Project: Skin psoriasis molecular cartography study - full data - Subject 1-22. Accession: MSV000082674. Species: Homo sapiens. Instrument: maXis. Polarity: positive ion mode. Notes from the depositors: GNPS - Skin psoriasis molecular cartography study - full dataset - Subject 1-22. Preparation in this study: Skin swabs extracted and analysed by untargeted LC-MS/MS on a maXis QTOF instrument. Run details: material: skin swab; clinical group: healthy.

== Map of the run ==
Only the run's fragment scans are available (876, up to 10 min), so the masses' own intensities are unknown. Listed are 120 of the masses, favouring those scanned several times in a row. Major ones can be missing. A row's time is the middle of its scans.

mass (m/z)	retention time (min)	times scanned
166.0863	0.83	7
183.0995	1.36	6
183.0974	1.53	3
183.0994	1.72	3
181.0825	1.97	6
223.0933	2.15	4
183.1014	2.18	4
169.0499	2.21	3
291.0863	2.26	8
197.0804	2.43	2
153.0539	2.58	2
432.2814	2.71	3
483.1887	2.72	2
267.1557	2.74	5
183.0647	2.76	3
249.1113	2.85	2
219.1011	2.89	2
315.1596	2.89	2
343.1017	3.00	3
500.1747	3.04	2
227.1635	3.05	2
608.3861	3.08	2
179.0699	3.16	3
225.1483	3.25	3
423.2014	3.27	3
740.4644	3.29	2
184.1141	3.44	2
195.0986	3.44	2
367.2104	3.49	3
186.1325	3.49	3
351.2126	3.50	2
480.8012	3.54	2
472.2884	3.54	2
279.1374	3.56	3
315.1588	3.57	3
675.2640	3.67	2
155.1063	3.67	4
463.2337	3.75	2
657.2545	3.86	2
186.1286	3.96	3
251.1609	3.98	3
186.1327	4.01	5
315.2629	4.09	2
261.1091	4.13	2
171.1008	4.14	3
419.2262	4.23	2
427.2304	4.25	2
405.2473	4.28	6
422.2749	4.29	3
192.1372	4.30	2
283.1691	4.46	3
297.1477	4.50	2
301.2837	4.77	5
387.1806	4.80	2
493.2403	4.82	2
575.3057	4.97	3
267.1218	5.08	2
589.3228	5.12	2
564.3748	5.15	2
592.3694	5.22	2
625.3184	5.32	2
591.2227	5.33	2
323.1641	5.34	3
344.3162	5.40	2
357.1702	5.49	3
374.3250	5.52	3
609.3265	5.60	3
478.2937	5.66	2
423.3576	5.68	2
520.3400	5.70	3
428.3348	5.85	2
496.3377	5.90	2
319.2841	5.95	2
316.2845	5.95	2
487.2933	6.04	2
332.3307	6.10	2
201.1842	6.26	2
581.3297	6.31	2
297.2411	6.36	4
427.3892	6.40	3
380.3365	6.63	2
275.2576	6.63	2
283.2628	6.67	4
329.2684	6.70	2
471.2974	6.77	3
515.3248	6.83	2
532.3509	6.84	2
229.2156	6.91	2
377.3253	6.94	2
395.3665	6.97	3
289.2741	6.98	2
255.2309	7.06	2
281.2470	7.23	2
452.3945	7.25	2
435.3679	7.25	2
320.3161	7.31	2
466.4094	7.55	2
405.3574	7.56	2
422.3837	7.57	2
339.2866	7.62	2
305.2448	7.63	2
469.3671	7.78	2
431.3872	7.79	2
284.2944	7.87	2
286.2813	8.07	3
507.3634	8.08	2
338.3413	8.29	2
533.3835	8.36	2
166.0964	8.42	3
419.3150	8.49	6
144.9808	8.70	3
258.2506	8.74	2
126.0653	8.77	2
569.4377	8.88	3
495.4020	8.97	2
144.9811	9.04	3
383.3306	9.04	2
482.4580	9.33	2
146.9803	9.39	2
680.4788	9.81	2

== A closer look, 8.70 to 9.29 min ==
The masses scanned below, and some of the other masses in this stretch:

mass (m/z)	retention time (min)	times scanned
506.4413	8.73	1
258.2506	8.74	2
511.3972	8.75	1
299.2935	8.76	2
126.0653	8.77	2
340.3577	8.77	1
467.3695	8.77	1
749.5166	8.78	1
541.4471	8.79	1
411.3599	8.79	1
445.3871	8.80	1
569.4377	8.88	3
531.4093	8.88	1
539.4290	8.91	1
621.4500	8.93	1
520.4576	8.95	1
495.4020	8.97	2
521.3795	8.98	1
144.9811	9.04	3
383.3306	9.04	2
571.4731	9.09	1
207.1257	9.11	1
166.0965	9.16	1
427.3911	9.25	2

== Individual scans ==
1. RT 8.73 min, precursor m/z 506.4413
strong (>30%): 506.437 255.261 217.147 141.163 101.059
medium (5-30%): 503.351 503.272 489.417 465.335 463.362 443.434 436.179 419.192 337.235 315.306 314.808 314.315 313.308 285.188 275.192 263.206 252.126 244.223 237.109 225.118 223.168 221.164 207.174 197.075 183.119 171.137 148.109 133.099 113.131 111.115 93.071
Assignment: Precursor loses NH3 to 489.417. By mass alone: 141.163 C10H21+, 93.071 C7H9+. Ranked ion formulas (unconfirmed): C28H60NO6+ 0.45. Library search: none.

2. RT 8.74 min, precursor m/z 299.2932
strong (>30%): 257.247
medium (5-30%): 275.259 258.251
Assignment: Tentatively Isopropyl palmitate, CCCCCCCCCCCCCCCC(=O)OC(C)C or a related isomer (C19H38O2, [M+H]+). Estimated probability 0.52. Class: Fatty Acyls.
Assigned peaks:
257.247 C16H33O2+ (C3H6 lost)

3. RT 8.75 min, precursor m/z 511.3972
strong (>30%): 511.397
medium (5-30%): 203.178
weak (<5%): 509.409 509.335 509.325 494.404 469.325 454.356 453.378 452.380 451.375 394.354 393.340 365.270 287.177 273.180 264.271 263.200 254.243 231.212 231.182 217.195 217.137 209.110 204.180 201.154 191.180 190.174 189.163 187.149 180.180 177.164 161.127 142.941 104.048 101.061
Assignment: Best ion formula, uncertain: C30H55O6+. Estimated probability 0.58.
Ranked candidates for C30H54O6 [M+H]+:
CC(C)(O)C(O)CCC(C)(O)C1CCC2(C)C1C(O)CC1C3(C)CCC(O)C(C)(C)C3C(O)CC12C, p=31%
none of these, p=69%
Assigned peaks:
177.164 C13H21+
187.149 C14H19+
189.163 C14H21+
191.180 C14H23+
203.178 C15H23+
217.195 C16H25+
231.212 C17H27+
263.200 C17H27O2+
365.270 C22H37O4+
451.375 C28H51O4+ (C2H4O2 lost)
511.397 C30H55O6+ precursor

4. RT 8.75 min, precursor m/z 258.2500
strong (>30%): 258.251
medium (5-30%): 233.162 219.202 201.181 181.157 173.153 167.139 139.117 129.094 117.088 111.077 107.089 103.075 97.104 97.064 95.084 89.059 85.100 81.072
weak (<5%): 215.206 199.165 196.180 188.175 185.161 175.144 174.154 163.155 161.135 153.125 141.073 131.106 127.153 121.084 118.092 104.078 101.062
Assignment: Formula: undetermined. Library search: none.

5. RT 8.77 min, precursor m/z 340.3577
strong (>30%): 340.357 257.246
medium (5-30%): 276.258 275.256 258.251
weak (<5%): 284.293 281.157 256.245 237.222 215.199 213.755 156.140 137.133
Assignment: Best ion formula, uncertain: C22H46NO+. This scan alone may not settle the call. Some main peaks are unassigned, so the spectrum may be mixed.

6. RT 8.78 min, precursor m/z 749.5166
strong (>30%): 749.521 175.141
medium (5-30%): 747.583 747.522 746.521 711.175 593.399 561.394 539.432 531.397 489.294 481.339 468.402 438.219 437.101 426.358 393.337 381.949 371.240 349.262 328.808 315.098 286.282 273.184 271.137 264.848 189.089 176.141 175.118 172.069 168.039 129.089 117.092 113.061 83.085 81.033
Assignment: By mass alone: 168.039 C6H6N3O3+, 117.092 C6H13O2+, 113.061 C6H9O2+, 83.085 C6H11+. Formula: undetermined. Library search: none.

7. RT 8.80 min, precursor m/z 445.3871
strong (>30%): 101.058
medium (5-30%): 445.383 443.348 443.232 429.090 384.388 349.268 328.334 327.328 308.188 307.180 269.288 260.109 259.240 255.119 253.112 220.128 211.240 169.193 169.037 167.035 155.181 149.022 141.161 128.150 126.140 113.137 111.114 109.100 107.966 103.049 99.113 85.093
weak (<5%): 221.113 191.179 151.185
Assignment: By mass alone: 155.181 C11H23+, 103.049 C3H7N2O2+. Ranked ion formulas (unconfirmed): C26H53O5+ 0.45. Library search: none.

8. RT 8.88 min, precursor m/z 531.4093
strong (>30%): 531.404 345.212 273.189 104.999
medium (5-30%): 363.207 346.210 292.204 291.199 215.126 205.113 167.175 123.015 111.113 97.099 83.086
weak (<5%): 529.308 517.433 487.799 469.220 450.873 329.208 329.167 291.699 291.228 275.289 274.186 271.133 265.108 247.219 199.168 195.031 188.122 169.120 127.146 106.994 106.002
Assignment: Likely formula C30H58O5S ([M+H]+, ion C30H59O5S+). This scan alone may not settle the call. Estimated probability 0.91.
Ranked candidates for C30H58O5S [M+H]+:
Didodecyl 3,3'-sulphinylbispropionate, CCCCCCCCCCCCOC(=O)CC[S+]([O-])CCC(=O)OCCCCCCCCCCCC, p=18%
CCCCCCCCCCCCOC(=O)CCSCCC(=O)OCCCCCCC(O)CCCCC, p=13%
none of these, p=69%
Assigned peaks:
83.086 C6H11+
104.999 C3H5O2S+
199.168 C12H23O2+
273.189 C15H29O2S+
291.199 C15H31O3S+
531.404 C30H59O5S+ precursor

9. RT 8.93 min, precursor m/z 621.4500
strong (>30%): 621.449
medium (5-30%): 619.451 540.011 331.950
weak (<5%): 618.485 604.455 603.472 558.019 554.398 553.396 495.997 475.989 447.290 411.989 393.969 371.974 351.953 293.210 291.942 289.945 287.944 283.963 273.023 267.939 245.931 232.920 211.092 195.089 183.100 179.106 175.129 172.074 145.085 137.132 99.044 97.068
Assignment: Best ion formula, uncertain: C38H62NaO5+. This ion alone may not settle the call.

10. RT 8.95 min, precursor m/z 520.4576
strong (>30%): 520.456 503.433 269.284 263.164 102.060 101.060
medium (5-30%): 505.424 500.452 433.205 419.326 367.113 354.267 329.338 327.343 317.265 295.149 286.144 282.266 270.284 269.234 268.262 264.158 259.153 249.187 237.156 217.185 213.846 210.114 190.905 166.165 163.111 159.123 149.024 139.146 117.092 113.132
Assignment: Precursor loses NH3 to 503.433. Ranked ion formulas (unconfirmed): C29H62NO6+ 0.67. Top candidate: [M+NH4]+ of C29H58O6. Assuming C29H62NO6+: peaks explained: 503.433 C29H59O6+, 269.284 C18H37O+, 268.262 C17H34NO+, 259.153 C13H23O5+, 249.187 C16H25O2+, 163.111 C11H15O+, 117.092 C6H13O2+, 113.132 C8H17+, 101.060 C5H9O2+. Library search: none.

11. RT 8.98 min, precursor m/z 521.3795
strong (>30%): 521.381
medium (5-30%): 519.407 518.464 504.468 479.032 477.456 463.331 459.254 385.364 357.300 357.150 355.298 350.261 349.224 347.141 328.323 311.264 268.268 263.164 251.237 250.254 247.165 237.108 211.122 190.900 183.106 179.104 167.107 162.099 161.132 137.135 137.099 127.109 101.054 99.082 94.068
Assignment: Best ion formula, uncertain: C29H54NaO6+. This scan alone may not settle the call.

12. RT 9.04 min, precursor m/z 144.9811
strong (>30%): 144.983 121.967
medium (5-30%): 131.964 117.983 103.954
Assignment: Likely inorganic or metal-containing ion. Estimated probability 0.80.

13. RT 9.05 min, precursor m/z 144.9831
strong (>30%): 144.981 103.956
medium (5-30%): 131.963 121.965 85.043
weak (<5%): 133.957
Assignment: Likely inorganic or metal-containing ion. Estimated probability 0.80.

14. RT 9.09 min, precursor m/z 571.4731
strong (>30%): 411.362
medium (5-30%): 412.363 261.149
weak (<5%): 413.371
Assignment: Best ion formula, uncertain: C37H63O4+. This scan alone may not settle the call. Estimated probability 0.69.
Assigned peaks:
261.149 C16H21O3+
411.362 C29H47O+

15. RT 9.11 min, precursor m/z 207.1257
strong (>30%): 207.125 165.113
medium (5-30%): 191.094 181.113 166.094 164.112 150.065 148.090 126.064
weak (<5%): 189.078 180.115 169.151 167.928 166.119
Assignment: Best ion formula, uncertain: C10H15N4O+. This scan alone may not settle the call.

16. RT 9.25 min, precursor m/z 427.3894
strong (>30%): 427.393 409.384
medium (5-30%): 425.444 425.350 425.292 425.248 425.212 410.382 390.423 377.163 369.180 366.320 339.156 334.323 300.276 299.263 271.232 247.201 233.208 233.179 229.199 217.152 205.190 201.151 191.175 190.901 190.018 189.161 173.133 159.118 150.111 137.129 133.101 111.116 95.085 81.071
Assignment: The ion is C30H51O+. This scan alone may not settle the call.

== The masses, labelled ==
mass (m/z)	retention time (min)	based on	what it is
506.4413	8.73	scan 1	unknown
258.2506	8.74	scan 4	unknown
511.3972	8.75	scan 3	tentatively C30H55O6+
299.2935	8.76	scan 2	tentatively Isopropyl palmitate or an isomer, C19H38O2 [M+H]+, usually a lab contaminant
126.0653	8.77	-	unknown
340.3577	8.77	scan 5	tentatively C22H46NO+ (the spectrum may be mixed)
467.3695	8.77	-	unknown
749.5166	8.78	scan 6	unknown
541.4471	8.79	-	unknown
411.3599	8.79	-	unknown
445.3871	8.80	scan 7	unknown
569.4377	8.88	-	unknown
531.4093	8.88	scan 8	probably C30H58O5S [M+H]+
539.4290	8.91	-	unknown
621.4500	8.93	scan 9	tentatively C38H62NaO5+
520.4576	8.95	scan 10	unknown
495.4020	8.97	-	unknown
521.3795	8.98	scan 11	tentatively C29H54NaO6+
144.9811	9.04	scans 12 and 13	probably an inorganic or metal-containing ion
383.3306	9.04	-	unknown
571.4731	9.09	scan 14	tentatively C37H63O4+
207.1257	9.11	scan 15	tentatively C10H15N4O+
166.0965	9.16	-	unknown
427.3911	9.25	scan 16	probably C30H51O+